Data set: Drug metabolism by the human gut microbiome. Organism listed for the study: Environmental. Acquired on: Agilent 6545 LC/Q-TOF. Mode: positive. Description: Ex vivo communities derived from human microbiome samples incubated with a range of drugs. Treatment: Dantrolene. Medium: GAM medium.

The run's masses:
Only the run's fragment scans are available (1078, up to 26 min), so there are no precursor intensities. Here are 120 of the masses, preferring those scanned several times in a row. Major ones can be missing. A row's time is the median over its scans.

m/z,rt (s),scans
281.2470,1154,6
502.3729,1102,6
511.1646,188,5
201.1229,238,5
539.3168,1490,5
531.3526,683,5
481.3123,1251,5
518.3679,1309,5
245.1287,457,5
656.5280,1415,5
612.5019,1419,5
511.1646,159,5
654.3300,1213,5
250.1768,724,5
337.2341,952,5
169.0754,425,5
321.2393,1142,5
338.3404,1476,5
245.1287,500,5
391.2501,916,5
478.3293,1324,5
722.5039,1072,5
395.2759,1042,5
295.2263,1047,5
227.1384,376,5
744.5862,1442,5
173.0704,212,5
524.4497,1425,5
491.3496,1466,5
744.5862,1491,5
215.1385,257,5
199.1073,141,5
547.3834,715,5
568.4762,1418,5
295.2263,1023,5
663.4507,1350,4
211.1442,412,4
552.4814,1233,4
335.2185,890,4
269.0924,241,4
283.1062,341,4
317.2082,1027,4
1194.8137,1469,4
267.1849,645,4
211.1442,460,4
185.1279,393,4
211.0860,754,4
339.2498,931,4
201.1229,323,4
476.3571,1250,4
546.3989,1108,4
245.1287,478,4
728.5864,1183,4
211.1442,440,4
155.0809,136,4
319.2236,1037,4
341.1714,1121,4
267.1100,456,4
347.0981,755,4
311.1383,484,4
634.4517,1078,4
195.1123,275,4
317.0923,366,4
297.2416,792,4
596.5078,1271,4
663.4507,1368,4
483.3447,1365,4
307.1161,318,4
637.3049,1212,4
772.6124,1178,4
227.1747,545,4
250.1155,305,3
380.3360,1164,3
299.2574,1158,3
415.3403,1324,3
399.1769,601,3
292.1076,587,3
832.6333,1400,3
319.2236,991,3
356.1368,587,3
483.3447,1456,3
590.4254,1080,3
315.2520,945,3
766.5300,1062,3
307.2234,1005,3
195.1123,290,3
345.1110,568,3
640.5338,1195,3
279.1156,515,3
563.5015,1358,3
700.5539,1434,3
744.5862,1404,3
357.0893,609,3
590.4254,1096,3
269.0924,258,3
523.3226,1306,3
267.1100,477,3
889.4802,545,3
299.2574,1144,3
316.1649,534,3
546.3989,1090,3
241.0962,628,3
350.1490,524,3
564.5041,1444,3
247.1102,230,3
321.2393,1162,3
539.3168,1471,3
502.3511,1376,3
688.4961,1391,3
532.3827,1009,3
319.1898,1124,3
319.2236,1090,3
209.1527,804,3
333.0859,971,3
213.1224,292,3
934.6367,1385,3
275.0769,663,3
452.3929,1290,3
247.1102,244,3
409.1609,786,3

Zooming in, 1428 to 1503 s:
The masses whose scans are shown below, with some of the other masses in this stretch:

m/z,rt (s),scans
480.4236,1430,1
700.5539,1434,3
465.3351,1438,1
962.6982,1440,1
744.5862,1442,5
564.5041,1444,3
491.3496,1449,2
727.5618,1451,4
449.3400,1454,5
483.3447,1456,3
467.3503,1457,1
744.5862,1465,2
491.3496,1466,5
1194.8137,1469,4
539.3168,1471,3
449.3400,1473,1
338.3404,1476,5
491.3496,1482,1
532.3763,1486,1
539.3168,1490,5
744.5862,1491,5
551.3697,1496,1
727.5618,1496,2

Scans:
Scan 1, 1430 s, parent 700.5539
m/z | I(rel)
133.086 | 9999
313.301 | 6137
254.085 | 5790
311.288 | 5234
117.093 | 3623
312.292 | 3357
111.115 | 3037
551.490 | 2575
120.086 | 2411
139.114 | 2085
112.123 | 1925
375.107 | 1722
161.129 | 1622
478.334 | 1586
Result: Best ion formula, uncertain: C36H78NO11+. A better scan would help confirm this.

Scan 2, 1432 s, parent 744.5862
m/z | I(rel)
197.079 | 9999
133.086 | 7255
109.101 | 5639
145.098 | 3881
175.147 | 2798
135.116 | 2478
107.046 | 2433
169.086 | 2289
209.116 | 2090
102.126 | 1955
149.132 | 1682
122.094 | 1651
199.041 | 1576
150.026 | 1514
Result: Best ion formula, uncertain: C42H83NO7P+. A better scan would help confirm this.
Peaks: 109.101 C8H13+ | 135.116 C10H15+ | 149.132 C11H17+ | 169.086 C9H13O3+ | 175.147 C13H19+ | 197.079 C10H13O4+ | 209.116 C12H17O3+

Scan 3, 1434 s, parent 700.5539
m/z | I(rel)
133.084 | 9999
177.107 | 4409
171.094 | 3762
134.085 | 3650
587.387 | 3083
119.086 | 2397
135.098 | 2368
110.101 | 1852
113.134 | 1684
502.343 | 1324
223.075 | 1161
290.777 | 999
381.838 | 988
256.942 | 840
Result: Best ion formula, uncertain: C36H78NO11+. Some main peaks are unassigned, so the spectrum may be mixed.

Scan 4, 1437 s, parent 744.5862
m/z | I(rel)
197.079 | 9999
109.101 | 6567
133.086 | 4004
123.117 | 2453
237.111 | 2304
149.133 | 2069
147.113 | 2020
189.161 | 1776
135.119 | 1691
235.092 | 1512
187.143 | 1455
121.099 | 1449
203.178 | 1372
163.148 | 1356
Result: Best ion formula, uncertain: C42H83NO7P+. A better scan would help confirm this.
Peaks: 109.101 C8H13+ | 121.099 C9H13+ | 123.117 C9H15+ | 149.133 C11H17+ | 163.148 C12H19+ | 189.161 C14H21+ | 197.079 C10H13O4+ | 203.178 C15H23+ | 237.111 C13H17O4+

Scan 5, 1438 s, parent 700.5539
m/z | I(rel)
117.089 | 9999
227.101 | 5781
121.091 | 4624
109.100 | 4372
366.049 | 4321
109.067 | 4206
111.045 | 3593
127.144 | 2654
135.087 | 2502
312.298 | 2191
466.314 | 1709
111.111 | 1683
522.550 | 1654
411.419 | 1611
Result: The ion is C36H78NO11+. A better scan would help confirm this.

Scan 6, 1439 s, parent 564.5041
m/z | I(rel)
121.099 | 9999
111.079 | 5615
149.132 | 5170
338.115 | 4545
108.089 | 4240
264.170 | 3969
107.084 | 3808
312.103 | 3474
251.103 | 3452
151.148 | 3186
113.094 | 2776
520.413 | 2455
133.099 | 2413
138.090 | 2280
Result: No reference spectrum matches. No confident formula. Low-mass fragments fit 151.148 C11H19+, 149.132 C11H17+.

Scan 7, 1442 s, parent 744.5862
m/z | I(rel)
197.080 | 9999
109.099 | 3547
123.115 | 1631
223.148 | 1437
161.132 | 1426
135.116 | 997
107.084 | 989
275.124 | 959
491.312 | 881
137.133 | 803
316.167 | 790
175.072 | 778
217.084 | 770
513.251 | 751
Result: A weak lead: PA O-39:3, C42H79O7P, [M+NH4]+. A better scan would help confirm this.
Peaks: 109.099 C8H13+ | 123.115 C9H15+ | 135.116 C10H15+ | 137.133 C10H17+ | 161.132 C12H17+ | 197.080 C10H13O4+ | 223.148 C17H19+ | 491.312 C25H48O7P+

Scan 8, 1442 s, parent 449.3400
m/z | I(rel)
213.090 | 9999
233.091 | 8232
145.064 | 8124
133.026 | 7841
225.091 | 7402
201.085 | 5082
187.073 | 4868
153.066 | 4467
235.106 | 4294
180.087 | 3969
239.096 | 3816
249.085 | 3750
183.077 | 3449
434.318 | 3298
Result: Best ion formula, uncertain: C31H45O2+. A better scan would help confirm this. Some main peaks are unassigned, so the spectrum may be mixed.

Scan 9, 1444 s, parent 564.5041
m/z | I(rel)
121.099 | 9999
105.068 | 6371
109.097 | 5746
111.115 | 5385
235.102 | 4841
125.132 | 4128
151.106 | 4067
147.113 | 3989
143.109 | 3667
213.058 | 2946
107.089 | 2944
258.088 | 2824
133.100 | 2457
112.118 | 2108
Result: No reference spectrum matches. No confident formula. Low-mass fragments fit 125.132 C9H17+, 111.115 C8H15+.

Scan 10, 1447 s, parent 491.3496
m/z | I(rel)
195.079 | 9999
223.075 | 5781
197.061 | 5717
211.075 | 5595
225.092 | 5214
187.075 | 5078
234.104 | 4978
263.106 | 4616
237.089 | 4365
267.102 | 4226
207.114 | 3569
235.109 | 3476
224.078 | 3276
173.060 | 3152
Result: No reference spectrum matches. Ranked ion formulas (unconfirmed): C25H51N2O5S+, score 0.22.

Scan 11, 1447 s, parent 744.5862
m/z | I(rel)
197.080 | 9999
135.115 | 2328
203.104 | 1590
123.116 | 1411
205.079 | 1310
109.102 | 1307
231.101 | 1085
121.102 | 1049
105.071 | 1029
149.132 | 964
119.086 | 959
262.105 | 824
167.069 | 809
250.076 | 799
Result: Best ion formula, uncertain: C42H83NO7P+. A better scan would help confirm this.
Peaks: 119.086 C9H11+ | 123.116 C9H15+ | 135.115 C10H15+ | 149.132 C11H17+ | 167.069 C9H11O3+ | 197.080 C10H13O4+ | 203.104 C13H15O2+ | 231.101 C14H15O3+

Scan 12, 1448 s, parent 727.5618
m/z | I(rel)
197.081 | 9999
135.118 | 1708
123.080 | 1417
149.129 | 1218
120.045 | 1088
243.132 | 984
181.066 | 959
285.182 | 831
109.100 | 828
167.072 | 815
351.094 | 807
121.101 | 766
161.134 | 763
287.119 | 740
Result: Best ion formula, uncertain: C44H75N2O6+.
Peaks: 109.100 C8H13+ | 120.045 C7H6NO+ | 121.101 C9H13+ | 123.080 C8H11O+ | 149.129 C6H17N2O2+ | 197.081 C10H13O4+ | 243.132 C11H19N2O4+

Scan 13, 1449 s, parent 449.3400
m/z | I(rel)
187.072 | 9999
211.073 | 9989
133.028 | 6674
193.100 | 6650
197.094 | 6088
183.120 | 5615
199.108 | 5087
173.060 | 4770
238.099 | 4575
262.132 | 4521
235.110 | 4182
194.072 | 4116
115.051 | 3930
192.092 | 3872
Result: Best ion formula, uncertain: C31H45O2+. A better scan would help confirm this.
Peaks: 133.028 C8H5O2+ | 173.060 C11H9O2+ | 193.100 C15H13+ | 197.094 C14H13O+ | 211.073 C14H11O2+ | 235.110 C17H15O+
Chance of each structure: 0.07 Phytonadione epoxide, (E,2S,3R)-, CC(=CCC12OC1(C)C(=O)c1ccccc1C2=O)CCCC(C)CCCC(C)CCCC(C)C as [M+H-H2O]+ | 0.04 CC(C=CCC(C)CCCC(C)CCCC(C)C)=CC=C1C(=O)c2ccccc2C(=O)C1C as [M+H]+ (in silico) | 0.89 none of these

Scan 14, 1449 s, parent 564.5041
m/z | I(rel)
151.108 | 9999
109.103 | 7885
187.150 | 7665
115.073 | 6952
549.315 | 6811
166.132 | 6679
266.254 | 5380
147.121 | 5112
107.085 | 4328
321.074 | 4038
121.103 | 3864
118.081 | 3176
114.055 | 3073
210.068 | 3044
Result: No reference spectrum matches. No confident formula. Low-mass fragments fit 114.055 C5H8NO2+, 107.085 C8H11+.

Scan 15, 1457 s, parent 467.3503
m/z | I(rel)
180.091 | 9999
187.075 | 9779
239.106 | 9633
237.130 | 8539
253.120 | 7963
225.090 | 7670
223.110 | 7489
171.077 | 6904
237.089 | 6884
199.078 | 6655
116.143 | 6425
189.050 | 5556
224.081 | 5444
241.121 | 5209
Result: Best ion formula, uncertain: C31H47O3+.
Peaks: 187.075 C12H11O2+ | 223.110 C16H15O+ | 225.090 C15H13O2+ | 237.089 C16H13O2+ | 239.106 C16H15O2+ | 241.121 C16H17O2+ | 253.120 C17H17O2+
Chance of each structure for C31H46O3 [M+H]+: 0.38 CC1=C(C=CC(C)(O)CCCC(C)CCCC(C)CCCC(C)C)C(=O)c2ccccc2C1=O | 0.62 none of these

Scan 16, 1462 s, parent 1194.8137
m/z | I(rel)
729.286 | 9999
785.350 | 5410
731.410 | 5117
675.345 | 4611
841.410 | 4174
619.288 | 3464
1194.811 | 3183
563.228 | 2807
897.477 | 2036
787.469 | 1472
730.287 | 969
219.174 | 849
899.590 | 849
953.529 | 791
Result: Likely Antioxidant 1010, CC(C)(C)c1cc(CCC(=O)OCC(COC(=O)CCc2cc(C(C)(C)C)c(O)c(C(C)(C)C)c2)(COC(=O)CCc2cc(C(C)(C)C)c(O)c(C(C)(C)C)c2)COC(=O)CCc2cc(C(C)(C)C)c(O)c(C(C)(C)C)c2)cc(C(C)(C)C)c1O (C73H108O12, [M+NH4]+).
Peaks: 219.174 C15H23O+ (piece *Cc1cc(C(C)(C)C)c(O)c(C(C)(C)C)c1) | 675.345 C40H51O9+ | 729.286 C41H45O12+ | 731.410 C44H59O9+ | 785.350 C45H53O12+ | 787.469 C48H67O9+ | 841.410 C49H61O12+ | 897.477 C53H69O12+ | 899.590 C52H83O12+ | 953.529 C57H77O12+ | 1194.811 C73H112NO12+ (precursor)

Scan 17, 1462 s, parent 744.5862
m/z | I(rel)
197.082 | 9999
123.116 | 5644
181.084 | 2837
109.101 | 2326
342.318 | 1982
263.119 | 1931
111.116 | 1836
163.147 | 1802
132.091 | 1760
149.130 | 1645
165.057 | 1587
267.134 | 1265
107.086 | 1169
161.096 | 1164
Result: Best ion formula, uncertain: C42H83NO7P+. A better scan would help confirm this.
Peaks: 107.086 C8H11+ | 109.101 C8H13+ | 111.116 C8H15+ | 123.116 C9H15+ | 161.096 C11H13O+ | 163.147 C12H19+ | 181.084 C10H13O3+

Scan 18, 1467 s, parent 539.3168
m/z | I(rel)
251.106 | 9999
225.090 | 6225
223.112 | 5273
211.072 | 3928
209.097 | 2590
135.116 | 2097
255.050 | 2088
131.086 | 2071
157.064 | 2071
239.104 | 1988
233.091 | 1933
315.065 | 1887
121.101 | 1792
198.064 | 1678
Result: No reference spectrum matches. No confident formula. Low-mass fragments fit 131.086 C10H11+, 121.101 C9H13+.

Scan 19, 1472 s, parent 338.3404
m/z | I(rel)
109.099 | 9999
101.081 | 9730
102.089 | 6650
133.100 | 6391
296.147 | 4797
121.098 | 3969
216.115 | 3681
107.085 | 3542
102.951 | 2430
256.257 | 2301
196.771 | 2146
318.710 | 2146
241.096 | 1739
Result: The ion is C22H44NO+. A better scan would help confirm this. Some main peaks are unassigned, so the spectrum may be mixed.

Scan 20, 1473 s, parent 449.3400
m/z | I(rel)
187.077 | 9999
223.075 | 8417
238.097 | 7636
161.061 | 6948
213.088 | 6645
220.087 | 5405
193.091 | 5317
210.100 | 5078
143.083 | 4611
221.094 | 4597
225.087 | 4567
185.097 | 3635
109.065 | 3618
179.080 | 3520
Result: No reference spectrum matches. No confident formula. Low-mass fragments fit 109.065 C7H9O+.

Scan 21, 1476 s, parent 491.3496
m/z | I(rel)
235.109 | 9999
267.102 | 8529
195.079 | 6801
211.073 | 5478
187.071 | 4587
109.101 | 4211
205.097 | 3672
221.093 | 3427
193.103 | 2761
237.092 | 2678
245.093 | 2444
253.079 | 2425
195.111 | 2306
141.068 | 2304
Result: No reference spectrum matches. No confident formula. Low-mass fragments fit 109.101 C8H13+.

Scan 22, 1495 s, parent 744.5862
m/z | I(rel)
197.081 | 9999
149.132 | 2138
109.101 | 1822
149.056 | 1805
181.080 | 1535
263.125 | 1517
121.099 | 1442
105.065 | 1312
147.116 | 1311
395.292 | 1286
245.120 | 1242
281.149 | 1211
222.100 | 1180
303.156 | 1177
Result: Best ion formula, uncertain: C42H83NO7P+. A better scan would help confirm this.
Peaks: 109.101 C8H13+ | 147.116 C11H15+ | 149.132 C11H17+ | 197.081 C10H13O4+ | 263.125 C15H19O4+ | 281.149 C12H26O5P+

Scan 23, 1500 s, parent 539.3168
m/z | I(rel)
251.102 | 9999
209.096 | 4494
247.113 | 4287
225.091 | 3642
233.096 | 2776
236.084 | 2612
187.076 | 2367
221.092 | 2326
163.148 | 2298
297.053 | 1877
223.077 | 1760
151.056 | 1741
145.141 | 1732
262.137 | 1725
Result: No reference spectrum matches. No confident formula. Low-mass fragments fit 163.148 C12H19+.

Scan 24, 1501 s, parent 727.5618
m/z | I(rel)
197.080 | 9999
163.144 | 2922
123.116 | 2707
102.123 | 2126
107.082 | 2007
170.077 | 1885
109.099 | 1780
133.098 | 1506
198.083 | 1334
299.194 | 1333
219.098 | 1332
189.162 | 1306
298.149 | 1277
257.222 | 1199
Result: Best ion formula, uncertain: C42H80O7P+. Another ion of the same compound would help confirm this.
Peaks: 109.099 C8H13+ | 123.116 C9H15+ | 189.162 C14H21+ | 197.080 C10H13O4+ | 299.194 C13H32O5P+

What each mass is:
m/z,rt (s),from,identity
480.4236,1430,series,"likely an ethoxylated polymer, one of a series 44.026 Da apart in neutral mass"
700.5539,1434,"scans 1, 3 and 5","tentatively C36H78NO11+, in a PEG-type series, so probably a contaminant"
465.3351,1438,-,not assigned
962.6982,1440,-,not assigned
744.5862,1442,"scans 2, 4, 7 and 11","tentatively PA O-39:3, C42H79O7P [M+NH4]+"
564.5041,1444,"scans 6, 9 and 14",not assigned
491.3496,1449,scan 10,not assigned
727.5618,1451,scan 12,tentatively C44H75N2O6+
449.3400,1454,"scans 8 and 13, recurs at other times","tentatively C31H45O2+ (the spectrum may be mixed) (perhaps background, or a peak's tail)"
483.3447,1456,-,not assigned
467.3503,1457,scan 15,tentatively C31H47O3+
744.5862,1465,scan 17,tentatively C42H83NO7P+
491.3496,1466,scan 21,not assigned
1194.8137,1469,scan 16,"likely Antioxidant 1010, C73H108O12 [M+NH4]+, usually a lab contaminant"
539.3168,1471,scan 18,not assigned
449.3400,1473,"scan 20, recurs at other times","not assigned (perhaps background, or a peak's tail)"
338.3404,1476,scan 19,probably C22H44NO+ (the spectrum may be mixed)
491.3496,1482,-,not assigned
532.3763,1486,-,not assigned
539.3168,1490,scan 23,not assigned
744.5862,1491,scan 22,tentatively C42H83NO7P+
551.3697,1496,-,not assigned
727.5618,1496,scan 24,tentatively C42H80O7P+